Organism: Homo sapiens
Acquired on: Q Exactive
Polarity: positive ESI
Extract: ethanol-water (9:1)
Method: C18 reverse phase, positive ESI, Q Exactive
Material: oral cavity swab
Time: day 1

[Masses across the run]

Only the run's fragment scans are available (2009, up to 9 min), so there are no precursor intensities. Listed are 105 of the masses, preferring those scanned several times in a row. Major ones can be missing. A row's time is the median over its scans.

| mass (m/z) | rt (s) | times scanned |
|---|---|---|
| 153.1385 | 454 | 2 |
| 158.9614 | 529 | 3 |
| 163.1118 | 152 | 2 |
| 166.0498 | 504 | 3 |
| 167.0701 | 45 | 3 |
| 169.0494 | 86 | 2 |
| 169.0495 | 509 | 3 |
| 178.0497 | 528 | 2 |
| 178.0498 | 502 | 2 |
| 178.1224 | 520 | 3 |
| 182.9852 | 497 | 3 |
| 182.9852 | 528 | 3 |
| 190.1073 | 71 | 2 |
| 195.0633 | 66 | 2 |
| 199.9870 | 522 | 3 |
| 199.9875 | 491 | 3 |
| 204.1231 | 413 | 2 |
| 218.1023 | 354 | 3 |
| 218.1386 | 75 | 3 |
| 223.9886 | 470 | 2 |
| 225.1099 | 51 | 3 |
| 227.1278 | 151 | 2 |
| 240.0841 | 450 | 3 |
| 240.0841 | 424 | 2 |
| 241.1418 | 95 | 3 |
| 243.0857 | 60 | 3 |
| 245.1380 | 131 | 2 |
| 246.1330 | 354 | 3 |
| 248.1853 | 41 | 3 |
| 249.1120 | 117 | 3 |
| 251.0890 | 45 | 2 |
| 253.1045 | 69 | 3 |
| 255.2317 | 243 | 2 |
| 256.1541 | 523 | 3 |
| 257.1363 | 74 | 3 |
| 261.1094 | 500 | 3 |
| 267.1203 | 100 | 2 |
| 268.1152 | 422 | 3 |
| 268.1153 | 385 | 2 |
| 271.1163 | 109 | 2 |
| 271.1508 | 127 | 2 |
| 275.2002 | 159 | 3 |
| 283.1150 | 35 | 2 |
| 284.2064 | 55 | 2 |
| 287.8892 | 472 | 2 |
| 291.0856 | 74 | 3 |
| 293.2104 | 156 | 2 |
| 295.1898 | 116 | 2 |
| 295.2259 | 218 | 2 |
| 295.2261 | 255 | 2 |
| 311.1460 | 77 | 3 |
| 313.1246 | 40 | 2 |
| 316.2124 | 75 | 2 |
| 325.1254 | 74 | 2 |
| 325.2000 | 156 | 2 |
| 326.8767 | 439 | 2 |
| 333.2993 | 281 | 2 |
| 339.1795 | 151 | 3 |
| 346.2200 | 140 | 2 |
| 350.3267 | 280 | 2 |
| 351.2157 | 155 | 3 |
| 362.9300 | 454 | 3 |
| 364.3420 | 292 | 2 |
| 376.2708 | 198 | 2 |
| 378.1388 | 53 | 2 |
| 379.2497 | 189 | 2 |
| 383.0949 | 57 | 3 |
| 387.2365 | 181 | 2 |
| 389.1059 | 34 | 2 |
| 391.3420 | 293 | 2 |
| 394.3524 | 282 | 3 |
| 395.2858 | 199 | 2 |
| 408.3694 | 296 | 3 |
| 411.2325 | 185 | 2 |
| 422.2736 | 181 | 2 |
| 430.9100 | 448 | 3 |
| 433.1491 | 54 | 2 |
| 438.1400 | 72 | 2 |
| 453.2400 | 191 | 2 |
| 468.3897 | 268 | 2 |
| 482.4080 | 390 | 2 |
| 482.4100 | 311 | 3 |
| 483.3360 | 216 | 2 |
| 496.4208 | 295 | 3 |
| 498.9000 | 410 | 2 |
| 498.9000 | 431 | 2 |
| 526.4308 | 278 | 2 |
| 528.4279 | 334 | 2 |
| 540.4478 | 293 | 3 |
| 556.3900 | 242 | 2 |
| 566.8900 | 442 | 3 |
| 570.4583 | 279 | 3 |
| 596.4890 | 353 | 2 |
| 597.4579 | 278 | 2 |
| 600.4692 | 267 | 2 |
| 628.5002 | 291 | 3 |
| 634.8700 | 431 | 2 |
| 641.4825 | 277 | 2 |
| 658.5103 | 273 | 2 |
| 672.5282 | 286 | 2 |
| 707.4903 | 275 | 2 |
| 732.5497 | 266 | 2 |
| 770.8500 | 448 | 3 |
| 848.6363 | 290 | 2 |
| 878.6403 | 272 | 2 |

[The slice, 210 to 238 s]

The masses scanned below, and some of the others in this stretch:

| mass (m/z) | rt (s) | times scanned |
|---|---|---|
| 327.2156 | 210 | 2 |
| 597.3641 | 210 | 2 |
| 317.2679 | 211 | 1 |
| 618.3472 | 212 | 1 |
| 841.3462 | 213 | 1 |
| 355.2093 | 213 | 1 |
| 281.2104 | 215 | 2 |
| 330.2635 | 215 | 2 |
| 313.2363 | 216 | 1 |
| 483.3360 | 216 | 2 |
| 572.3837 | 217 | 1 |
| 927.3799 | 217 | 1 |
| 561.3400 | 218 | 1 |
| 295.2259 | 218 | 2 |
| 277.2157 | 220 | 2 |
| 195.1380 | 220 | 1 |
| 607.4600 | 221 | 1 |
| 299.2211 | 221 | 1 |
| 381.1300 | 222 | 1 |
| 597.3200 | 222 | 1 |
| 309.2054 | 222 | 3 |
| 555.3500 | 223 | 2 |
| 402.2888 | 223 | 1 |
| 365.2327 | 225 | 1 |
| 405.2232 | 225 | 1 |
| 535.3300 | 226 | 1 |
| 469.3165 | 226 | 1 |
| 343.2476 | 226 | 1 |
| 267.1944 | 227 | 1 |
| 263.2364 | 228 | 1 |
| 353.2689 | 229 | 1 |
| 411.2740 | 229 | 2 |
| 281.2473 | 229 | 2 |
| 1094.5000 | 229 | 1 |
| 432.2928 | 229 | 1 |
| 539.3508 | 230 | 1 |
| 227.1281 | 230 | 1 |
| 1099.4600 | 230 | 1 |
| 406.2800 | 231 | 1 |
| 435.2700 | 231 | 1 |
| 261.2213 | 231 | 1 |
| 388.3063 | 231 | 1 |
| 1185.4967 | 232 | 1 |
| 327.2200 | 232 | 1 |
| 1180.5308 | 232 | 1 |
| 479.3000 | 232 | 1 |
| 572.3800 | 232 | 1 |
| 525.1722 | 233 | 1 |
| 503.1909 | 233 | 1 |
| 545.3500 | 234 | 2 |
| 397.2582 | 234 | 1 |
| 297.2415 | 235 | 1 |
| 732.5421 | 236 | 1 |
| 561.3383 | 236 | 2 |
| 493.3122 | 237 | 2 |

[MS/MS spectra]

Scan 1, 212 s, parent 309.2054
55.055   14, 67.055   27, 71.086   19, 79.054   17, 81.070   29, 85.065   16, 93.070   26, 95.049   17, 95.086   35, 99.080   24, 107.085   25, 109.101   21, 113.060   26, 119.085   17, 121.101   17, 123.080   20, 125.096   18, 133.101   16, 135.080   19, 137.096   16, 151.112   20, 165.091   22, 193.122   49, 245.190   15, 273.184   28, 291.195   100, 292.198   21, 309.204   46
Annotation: A weak lead: FA 18:4;O2, C18H28O4, [M+H]+.
Assigned peaks: 309.204 = C18H29O4+ (precursor) | 291.195 = C18H27O3+ | 273.184 = C18H25O2+ | 245.190 = C17H25O+ | 193.122 = C12H17O2+ | 165.091 = C10H13O2+ | 151.112 = C10H15O+ | 137.096 = C9H13O+ | 119.085 = C9H11+ | 113.060 = C6H9O2+ | 109.101 = C8H13+ | 107.085 = C8H11+ | 99.080 = C6H11O+ | 95.086 = C7H11+ | 95.049 = C6H7O+ | 93.070 = C7H9+ | 85.065 = C5H9O+ | 81.070 = C6H9+ | 79.054 = C6H7+ | 71.086 = C5H11+ | 67.055 = C5H7+ | 55.055 = C4H7+

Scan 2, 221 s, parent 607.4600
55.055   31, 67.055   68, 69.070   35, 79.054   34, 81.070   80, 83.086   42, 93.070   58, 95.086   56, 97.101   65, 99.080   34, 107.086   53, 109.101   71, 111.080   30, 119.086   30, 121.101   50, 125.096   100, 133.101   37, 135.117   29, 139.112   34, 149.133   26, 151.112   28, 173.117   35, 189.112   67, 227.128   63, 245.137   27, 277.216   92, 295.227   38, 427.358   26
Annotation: Candidate ion formulas, none certain: C36H63O7+ 0.17. By mass alone: 149.133 C11H17+, 135.117 C10H15+, 119.086 C9H11+, 109.101 C8H13+, 107.086 C8H11+, 97.101 C7H13+, 95.086 C7H11+, 93.070 C7H9+, 83.086 C6H11+, 81.070 C6H9+, 79.054 C6H7+, 69.070 C5H9+, 67.055 C5H7+, 55.055 C4H7+.

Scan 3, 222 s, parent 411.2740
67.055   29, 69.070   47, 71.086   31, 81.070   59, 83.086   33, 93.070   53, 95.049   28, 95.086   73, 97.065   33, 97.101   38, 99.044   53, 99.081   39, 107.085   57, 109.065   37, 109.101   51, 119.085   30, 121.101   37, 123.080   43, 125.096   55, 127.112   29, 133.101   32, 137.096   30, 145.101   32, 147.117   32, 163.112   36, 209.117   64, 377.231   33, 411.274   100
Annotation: Likely formula C23H38O6 ([M+H]+, ion C23H39O6+).
Assigned peaks: 411.274 = C23H39O6+ (precursor) | 377.231 = C22H33O5+ | 209.117 = C12H17O3+ | 163.112 = C11H15O+ | 147.117 = C11H15+ | 145.101 = C11H13+ | 137.096 = C9H13O+ | 127.112 = C8H15O+ | 119.085 = C9H11+ | 109.101 = C8H13+ | 109.065 = C7H9O+ | 107.085 = C8H11+ | 99.081 = C6H11O+ | 99.044 = C5H7O2+ | 97.101 = C7H13+ | 97.065 = C6H9O+ | 95.086 = C7H11+ | 95.049 = C6H7O+ | 93.070 = C7H9+ | 83.086 = C6H11+ | 81.070 = C6H9+ | 71.086 = C5H11+ | 69.070 = C5H9+ | 67.055 = C5H7+

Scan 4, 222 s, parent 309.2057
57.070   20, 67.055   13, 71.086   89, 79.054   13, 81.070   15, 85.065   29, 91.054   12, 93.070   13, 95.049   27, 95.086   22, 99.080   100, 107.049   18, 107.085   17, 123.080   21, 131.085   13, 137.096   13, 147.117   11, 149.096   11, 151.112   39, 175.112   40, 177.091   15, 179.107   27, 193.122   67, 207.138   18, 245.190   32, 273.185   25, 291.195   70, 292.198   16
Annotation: A weak lead: FA 18:4;O2, C18H28O4, [M+H]+.
Assigned peaks: 291.195 = C18H27O3+ | 273.185 = C18H25O2+ | 245.190 = C17H25O+ | 207.138 = C13H19O2+ | 193.122 = C12H17O2+ | 179.107 = C11H15O2+ | 177.091 = C11H13O2+ | 175.112 = C12H15O+ | 151.112 = C10H15O+ | 149.096 = C10H13O+ | 147.117 = C11H15+ | 137.096 = C9H13O+ | 131.085 = C10H11+ | 107.085 = C8H11+ | 107.049 = C7H7O+ | 99.080 = C6H11O+ | 95.086 = C7H11+ | 95.049 = C6H7O+ | 93.070 = C7H9+ | 91.054 = C7H7+ | 85.065 = C5H9O+ | 81.070 = C6H9+ | 79.054 = C6H7+ | 71.086 = C5H11+ | 67.055 = C5H7+ | 57.070 = C4H9+

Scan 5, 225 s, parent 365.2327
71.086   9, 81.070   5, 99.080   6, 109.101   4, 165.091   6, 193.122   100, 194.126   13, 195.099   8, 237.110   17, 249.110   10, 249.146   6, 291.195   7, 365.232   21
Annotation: Best ion formula, uncertain: C21H33O5+. This scan alone may not settle the call.
Assigned peaks: 365.232 = C21H33O5+ (precursor) | 291.195 = C18H27O3+ | 193.122 = C12H17O2+ | 165.091 = C10H13O2+ | 109.101 = C8H13+ | 99.080 = C6H11O+ | 81.070 = C6H9+ | 71.086 = C5H11+

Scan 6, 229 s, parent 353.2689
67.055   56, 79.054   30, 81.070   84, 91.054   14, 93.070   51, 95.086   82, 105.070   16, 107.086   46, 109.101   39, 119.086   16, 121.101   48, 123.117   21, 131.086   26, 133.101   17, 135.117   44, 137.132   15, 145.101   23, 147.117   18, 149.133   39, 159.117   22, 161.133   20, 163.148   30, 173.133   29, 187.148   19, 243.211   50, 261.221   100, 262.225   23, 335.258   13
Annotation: A weak lead: MG 18:3, C21H36O4, [M+H]+.
Assigned peaks: 335.258 = C21H35O3+ | 261.221 = C18H29O+ | 243.211 = C18H27+ | 187.148 = C14H19+ | 173.133 = C13H17+ | 163.148 = C12H19+ | 161.133 = C12H17+ | 159.117 = C12H15+ | 149.133 = C11H17+ | 147.117 = C11H15+ | 145.101 = C11H13+ | 137.132 = C10H17+ | 135.117 = C10H15+ | 131.086 = C10H11+ | 123.117 = C9H15+ | 119.086 = C9H11+ | 109.101 = C8H13+ | 107.086 = C8H11+ | 105.070 = C8H9+ | 95.086 = C7H11+ | 93.070 = C7H9+ | 91.054 = C7H7+ | 81.070 = C6H9+ | 79.054 = C6H7+ | 67.055 = C5H7+

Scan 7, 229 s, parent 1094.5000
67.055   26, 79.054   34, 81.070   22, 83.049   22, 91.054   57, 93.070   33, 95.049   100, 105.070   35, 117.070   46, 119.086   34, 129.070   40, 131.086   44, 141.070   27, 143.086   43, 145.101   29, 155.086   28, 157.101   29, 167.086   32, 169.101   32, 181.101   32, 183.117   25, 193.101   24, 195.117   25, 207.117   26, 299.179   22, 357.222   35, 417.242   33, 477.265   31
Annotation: By mass alone: 169.101 C13H13+, 157.101 C12H13+, 155.086 C12H11+, 145.101 C11H13+, 143.086 C11H11+, 141.070 C11H9+, 131.086 C10H11+, 129.070 C10H9+, 119.086 C9H11+, 117.070 C9H9+, 105.070 C8H9+, 93.070 C7H9+, 91.054 C7H7+, 81.070 C6H9+, 79.054 C6H7+, 67.055 C5H7+.

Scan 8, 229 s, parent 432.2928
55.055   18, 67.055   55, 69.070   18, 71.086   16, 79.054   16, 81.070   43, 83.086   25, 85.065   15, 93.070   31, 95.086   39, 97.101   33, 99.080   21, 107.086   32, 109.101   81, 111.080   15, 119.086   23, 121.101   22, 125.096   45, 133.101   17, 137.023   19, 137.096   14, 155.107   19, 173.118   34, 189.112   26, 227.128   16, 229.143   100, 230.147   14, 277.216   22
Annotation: Likely formula C22H38O7 ([M+NH4]+, ion C22H42NO7+). This scan alone may not settle the call.
Assigned peaks: 229.143 = C12H21O4+ | 227.128 = C12H19O4+ | 189.112 = C9H17O4+ | 173.118 = C9H17O3+ | 155.107 = C9H15O2+ | 137.096 = C9H13O+ | 137.023 = C7H5O3+ | 119.086 = C9H11+ | 111.080 = C7H11O+ | 109.101 = C8H13+ | 107.086 = C8H11+ | 99.080 = C6H11O+ | 97.101 = C7H13+ | 95.086 = C7H11+ | 93.070 = C7H9+ | 85.065 = C5H9O+ | 83.086 = C6H11+ | 81.070 = C6H9+ | 79.054 = C6H7+ | 71.086 = C5H11+ | 69.070 = C5H9+ | 67.055 = C5H7+ | 55.055 = C4H7+

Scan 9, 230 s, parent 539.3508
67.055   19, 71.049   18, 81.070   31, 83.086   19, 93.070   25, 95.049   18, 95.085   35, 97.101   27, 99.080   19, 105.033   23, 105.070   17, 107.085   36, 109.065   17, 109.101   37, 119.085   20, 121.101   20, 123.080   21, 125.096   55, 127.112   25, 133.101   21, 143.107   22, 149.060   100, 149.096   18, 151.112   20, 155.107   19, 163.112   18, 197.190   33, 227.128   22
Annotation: Candidate ion formulas, none certain: C37H47O3+ 0.27. By mass alone: 119.085 C9H11+, 109.101 C8H13+, 107.085 C8H11+, 105.070 C8H9+, 97.101 C7H13+, 95.085 C7H11+, 93.070 C7H9+, 83.086 C6H11+, 81.070 C6H9+, 67.055 C5H7+.

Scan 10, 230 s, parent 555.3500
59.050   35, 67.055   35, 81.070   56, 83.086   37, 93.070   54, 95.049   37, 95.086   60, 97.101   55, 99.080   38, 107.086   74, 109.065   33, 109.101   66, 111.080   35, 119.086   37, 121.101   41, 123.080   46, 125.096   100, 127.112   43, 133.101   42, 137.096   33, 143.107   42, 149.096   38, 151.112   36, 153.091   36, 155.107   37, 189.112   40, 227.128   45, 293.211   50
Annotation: Best ion formula, uncertain: C30H51O9+. This ion alone may not settle the call.
Assigned peaks: 293.211 = C18H29O3+ | 227.128 = C12H19O4+ | 189.112 = C9H17O4+ | 155.107 = C9H15O2+ | 153.091 = C9H13O2+ | 151.112 = C10H15O+ | 149.096 = C10H13O+ | 143.107 = C8H15O2+ | 137.096 = C9H13O+ | 127.112 = C8H15O+ | 119.086 = C9H11+ | 111.080 = C7H11O+ | 109.101 = C8H13+ | 109.065 = C7H9O+ | 107.086 = C8H11+ | 99.080 = C6H11O+ | 97.101 = C7H13+ | 95.086 = C7H11+ | 95.049 = C6H7O+ | 93.070 = C7H9+ | 83.086 = C6H11+ | 81.070 = C6H9+ | 67.055 = C5H7+ | 59.050 = C3H7O+

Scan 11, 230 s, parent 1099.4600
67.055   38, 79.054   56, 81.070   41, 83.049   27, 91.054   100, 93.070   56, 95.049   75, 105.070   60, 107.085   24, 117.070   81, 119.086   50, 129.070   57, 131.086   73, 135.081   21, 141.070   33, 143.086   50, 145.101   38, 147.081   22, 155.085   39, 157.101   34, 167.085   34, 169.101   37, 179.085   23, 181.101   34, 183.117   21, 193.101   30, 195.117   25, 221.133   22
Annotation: By mass alone: 169.101 C13H13+, 157.101 C12H13+, 155.085 C12H11+, 145.101 C11H13+, 143.086 C11H11+, 141.070 C11H9+, 131.086 C10H11+, 129.070 C10H9+, 119.086 C9H11+, 117.070 C9H9+, 107.085 C8H11+, 105.070 C8H9+, 93.070 C7H9+, 91.054 C7H7+, 81.070 C6H9+, 79.054 C6H7+, 67.055 C5H7+.

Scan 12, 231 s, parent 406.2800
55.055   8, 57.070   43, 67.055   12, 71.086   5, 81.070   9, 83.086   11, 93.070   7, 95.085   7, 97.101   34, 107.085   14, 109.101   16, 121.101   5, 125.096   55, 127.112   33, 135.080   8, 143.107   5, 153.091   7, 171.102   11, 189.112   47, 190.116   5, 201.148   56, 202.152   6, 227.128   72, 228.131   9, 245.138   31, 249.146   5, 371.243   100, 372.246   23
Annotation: Best ion formula, uncertain: C20H40NO7+.
Assigned peaks: 371.243 = C20H35O6+ | 245.138 = C12H21O5+ | 201.148 = C11H21O3+ | 189.112 = C9H17O4+ | 171.102 = C9H15O3+ | 153.091 = C9H13O2+ | 143.107 = C8H15O2+ | 127.112 = C8H15O+ | 109.101 = C8H13+ | 107.085 = C8H11+ | 97.101 = C7H13+ | 95.085 = C7H11+ | 93.070 = C7H9+ | 83.086 = C6H11+ | 81.070 = C6H9+ | 71.086 = C5H11+ | 67.055 = C5H7+ | 57.070 = C4H9+ | 55.055 = C4H7+

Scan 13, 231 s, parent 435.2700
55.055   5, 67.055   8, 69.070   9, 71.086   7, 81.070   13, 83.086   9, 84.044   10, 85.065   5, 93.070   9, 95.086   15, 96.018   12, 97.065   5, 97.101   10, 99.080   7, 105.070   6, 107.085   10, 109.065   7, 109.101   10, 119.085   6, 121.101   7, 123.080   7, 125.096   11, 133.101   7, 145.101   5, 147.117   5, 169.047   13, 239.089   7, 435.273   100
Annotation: By mass alone: 147.117 C11H15+, 145.101 C11H13+, 119.085 C9H11+, 109.101 C8H13+, 107.085 C8H11+, 105.070 C8H9+, 97.101 C7H13+, 96.018 C3H2N3O+, 95.086 C7H11+, 93.070 C7H9+, 84.044 C4H6NO+, 83.086 C6H11+, 81.070 C6H9+, 71.086 C5H11+, 69.070 C5H9+, 67.055 C5H7+, 55.055 C4H7+.

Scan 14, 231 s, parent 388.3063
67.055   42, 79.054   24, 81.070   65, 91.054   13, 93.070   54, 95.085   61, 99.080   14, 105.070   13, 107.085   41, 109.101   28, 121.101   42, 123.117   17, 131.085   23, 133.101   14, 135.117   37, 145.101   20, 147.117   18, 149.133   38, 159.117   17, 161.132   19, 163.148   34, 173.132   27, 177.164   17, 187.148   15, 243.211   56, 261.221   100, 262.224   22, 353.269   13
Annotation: Likely formula C21H38O5 ([M+NH4]+, ion C21H42NO5+).
Assigned peaks: 353.269 = C21H37O4+ | 261.221 = C18H29O+ | 243.211 = C18H27+ | 187.148 = C14H19+ | 177.164 = C13H21+ | 173.132 = C13H17+ | 163.148 = C12H19+ | 161.132 = C12H17+ | 159.117 = C12H15+ | 149.133 = C11H17+ | 147.117 = C11H15+ | 145.101 = C11H13+ | 135.117 = C10H15+ | 131.085 = C10H11+ | 123.117 = C9H15+ | 109.101 = C8H13+ | 107.085 = C8H11+ | 105.070 = C8H9+ | 99.080 = C6H11O+ | 95.085 = C7H11+ | 93.070 = C7H9+ | 91.054 = C7H7+ | 81.070 = C6H9+ | 79.054 = C6H7+ | 67.055 = C5H7+

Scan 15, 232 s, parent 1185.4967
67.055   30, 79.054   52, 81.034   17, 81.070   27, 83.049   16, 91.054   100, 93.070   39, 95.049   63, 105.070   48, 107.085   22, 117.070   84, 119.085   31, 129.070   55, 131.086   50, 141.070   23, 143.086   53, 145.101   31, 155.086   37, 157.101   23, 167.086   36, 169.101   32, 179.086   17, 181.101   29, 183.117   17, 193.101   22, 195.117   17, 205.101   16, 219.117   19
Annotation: By mass alone: 169.101 C13H13+, 157.101 C12H13+, 155.086 C12H11+, 145.101 C11H13+, 143.086 C11H11+, 141.070 C11H9+, 131.086 C10H11+, 129.070 C10H9+, 119.085 C9H11+, 117.070 C9H9+, 107.085 C8H11+, 105.070 C8H9+, 93.070 C7H9+, 91.054 C7H7+, 81.070 C6H9+, 79.054 C6H7+, 67.055 C5H7+.

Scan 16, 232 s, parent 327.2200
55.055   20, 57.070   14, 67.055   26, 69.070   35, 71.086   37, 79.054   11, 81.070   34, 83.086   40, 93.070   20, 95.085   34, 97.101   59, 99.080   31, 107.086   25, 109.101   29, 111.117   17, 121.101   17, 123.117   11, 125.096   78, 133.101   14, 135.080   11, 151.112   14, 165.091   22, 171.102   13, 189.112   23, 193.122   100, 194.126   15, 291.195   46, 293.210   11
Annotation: By mass alone: 123.117 C9H15+, 111.117 C8H15+, 109.101 C8H13+, 107.086 C8H11+, 97.101 C7H13+, 95.085 C7H11+, 93.070 C7H9+, 83.086 C6H11+, 81.070 C6H9+, 79.054 C6H7+, 71.086 C5H11+, 69.070 C5H9+, 67.055 C5H7+, 57.070 C4H9+, 55.055 C4H7+.

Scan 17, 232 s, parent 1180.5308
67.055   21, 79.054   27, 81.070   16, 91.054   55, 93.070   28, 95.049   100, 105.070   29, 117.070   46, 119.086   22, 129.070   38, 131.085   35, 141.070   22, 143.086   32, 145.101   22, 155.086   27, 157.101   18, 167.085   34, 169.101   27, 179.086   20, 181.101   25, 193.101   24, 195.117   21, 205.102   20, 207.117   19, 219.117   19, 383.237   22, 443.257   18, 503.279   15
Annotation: By mass alone: 169.101 C13H13+, 157.101 C12H13+, 155.086 C12H11+, 145.101 C11H13+, 143.086 C11H11+, 141.070 C11H9+, 131.085 C10H11+, 129.070 C10H9+, 119.086 C9H11+, 117.070 C9H9+, 105.070 C8H9+, 93.070 C7H9+, 91.054 C7H7+, 81.070 C6H9+, 79.054 C6H7+, 67.055 C5H7+.

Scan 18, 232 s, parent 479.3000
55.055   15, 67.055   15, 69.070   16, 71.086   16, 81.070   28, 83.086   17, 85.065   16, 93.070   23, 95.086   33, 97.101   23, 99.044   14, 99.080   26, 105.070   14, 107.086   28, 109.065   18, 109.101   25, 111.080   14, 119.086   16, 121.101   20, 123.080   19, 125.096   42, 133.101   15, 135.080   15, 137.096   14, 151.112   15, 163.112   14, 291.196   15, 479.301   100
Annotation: Best ion formula, uncertain: C27H43O7+. This ion alone may not settle the call.
Assigned peaks: 479.301 = C27H43O7+ (precursor) | 291.196 = C18H27O3+ | 163.112 = C11H15O+ | 151.112 = C10H15O+ | 137.096 = C9H13O+ | 119.086 = C9H11+ | 111.080 = C7H11O+ | 109.101 = C8H13+ | 109.065 = C7H9O+ | 107.086 = C8H11+ | 105.070 = C8H9+ | 99.080 = C6H11O+ | 99.044 = C5H7O2+ | 97.101 = C7H13+ | 95.086 = C7H11+ | 93.070 = C7H9+ | 85.065 = C5H9O+ | 83.086 = C6H11+ | 81.070 = C6H9+ | 71.086 = C5H11+ | 69.070 = C5H9+ | 67.055 = C5H7+ | 55.055 = C4H7+

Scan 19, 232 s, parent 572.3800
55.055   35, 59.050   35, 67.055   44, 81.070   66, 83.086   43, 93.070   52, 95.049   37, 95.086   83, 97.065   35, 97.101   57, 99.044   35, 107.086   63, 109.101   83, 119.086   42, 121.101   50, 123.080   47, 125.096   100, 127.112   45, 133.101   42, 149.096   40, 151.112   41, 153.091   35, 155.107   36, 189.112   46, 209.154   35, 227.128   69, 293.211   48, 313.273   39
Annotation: Best ion formula, uncertain: C30H54NO9+. This scan alone may not settle the call.
Assigned peaks: 313.273 = C19H37O3+ | 293.211 = C18H29O3+ | 227.128 = C12H19O4+ | 209.154 = C13H21O2+ | 189.112 = C9H17O4+ | 155.107 = C9H15O2+ | 153.091 = C9H13O2+ | 151.112 = C10H15O+ | 149.096 = C10H13O+ | 127.112 = C8H15O+ | 119.086 = C9H11+ | 109.101 = C8H13+ | 107.086 = C8H11+ | 99.044 = C5H7O2+ | 97.101 = C7H13+ | 97.065 = C6H9O+ | 95.086 = C7H11+ | 95.049 = C6H7O+ | 93.070 = C7H9+ | 83.086 = C6H11+ | 81.070 = C6H9+ | 67.055 = C5H7+ | 59.050 = C3H7O+ | 55.055 = C4H7+

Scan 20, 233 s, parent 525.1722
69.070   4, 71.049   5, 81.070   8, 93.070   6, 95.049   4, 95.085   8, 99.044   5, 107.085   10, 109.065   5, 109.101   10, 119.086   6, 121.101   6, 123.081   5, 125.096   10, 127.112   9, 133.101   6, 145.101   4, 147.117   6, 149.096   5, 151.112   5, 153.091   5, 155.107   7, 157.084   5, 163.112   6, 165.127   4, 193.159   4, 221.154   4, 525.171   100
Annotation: Best ion formula, uncertain: C26H30NaO10+. This ion alone may not settle the call.
Assigned peaks: 525.171 = C26H30NaO10+ (precursor) | 221.154 = C14H21O2+ | 193.159 = C13H21O+ | 165.127 = C11H17O+ | 163.112 = C11H15O+ | 157.084 = C6H14NaO3+ | 155.107 = C9H15O2+ | 153.091 = C9H13O2+ | 151.112 = C10H15O+ | 149.096 = C10H13O+ | 147.117 = C11H15+ | 145.101 = C11H13+ | 127.112 = C8H15O+ | 119.086 = C9H11+ | 109.101 = C8H13+ | 109.065 = C7H9O+ | 107.085 = C8H11+ | 99.044 = C5H7O2+ | 95.085 = C7H11+ | 95.049 = C6H7O+ | 93.070 = C7H9+ | 81.070 = C6H9+ | 71.049 = C4H7O+ | 69.070 = C5H9+

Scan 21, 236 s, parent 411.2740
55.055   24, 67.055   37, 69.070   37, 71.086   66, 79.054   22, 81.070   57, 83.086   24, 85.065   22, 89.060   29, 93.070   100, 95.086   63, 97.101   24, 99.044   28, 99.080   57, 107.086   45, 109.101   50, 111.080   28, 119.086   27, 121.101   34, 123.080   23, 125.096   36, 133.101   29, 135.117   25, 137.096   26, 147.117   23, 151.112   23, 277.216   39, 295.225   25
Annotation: Best ion formula, uncertain: C23H39O6+.
Assigned peaks: 295.225 = C18H31O3+ | 277.216 = C18H29O2+ | 151.112 = C10H15O+ | 147.117 = C11H15+ | 137.096 = C9H13O+ | 135.117 = C10H15+ | 119.086 = C9H11+ | 111.080 = C7H11O+ | 109.101 = C8H13+ | 107.086 = C8H11+ | 99.080 = C6H11O+ | 99.044 = C5H7O2+ | 97.101 = C7H13+ | 95.086 = C7H11+ | 93.070 = C7H9+ | 85.065 = C5H9O+ | 83.086 = C6H11+ | 81.070 = C6H9+ | 79.054 = C6H7+ | 71.086 = C5H11+ | 69.070 = C5H9+ | 67.055 = C5H7+ | 55.055 = C4H7+

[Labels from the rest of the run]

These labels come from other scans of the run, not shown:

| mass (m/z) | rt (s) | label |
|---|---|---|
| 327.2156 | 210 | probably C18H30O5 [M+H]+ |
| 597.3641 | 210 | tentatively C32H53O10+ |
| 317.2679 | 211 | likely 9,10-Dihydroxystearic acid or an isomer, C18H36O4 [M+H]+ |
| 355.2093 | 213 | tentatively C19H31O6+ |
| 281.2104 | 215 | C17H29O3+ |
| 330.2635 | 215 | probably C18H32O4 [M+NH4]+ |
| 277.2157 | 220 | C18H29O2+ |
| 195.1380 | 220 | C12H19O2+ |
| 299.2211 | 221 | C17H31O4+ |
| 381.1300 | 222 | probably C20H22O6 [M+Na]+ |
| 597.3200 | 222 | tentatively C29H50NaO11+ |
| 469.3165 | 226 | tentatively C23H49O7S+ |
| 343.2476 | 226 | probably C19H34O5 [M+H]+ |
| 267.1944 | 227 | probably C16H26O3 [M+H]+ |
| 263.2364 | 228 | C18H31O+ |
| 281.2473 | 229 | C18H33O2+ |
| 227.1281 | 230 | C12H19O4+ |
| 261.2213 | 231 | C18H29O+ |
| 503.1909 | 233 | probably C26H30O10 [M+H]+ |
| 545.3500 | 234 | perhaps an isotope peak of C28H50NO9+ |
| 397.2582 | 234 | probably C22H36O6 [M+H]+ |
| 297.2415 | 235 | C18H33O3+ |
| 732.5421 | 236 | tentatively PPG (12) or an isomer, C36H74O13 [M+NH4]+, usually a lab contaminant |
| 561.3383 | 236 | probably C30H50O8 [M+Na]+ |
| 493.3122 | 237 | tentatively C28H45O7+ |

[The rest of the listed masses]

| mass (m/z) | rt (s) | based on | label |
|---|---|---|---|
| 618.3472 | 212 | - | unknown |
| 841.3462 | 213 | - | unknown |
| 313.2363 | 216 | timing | probably [M+H]+ of the molecule that gives 330.2635 (C18H32O4) |
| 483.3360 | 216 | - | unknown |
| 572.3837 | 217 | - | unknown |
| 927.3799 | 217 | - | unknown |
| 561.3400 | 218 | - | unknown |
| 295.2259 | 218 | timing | probably [M+H-H2O]+ of the molecule that gives 330.2635 (C18H32O4) |
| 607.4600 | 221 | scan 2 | unknown |
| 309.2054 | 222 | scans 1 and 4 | tentatively FA 18:4;O2, C18H28O4 [M+H]+ |
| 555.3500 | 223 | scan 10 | tentatively C30H51O9+ |
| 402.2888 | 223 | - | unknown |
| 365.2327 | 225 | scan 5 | tentatively C21H33O5+ |
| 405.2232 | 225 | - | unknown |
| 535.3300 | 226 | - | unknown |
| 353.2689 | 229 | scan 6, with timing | tentatively MG 18:3, C21H36O4 [M+H]+, though it may just be [M+H-H2O]+ of the molecule that gives 388.3063 (C21H38O5) |
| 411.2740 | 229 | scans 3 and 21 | probably C23H38O6 [M+H]+ |
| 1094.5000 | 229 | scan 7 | unknown |
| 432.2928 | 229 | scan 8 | probably C22H38O7 [M+NH4]+ |
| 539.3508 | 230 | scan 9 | unknown |
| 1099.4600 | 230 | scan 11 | unknown |
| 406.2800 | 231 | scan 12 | tentatively C20H40NO7+ |
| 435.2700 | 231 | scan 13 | unknown |
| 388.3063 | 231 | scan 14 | probably C21H38O5 [M+NH4]+ |
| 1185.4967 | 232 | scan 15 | unknown |
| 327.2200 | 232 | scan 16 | unknown |
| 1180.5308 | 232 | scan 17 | unknown |
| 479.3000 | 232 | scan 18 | tentatively C27H43O7+ |
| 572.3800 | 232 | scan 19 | tentatively C30H54NO9+ |
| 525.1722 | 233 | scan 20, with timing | probably [M+Na]+ of the molecule that gives 503.1909 (C26H30O10) |

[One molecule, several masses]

- At 215 s, 3 masses probably come from one molecule, C18H32O4: 330.2635 [M+NH4]+, 313.2363 [M+H]+ and 295.2259 [M+H-H2O]+.
- At 233 s, 2 masses probably come from one molecule, C26H30O10: 503.1909 [M+H]+ and 525.1722 [M+Na]+.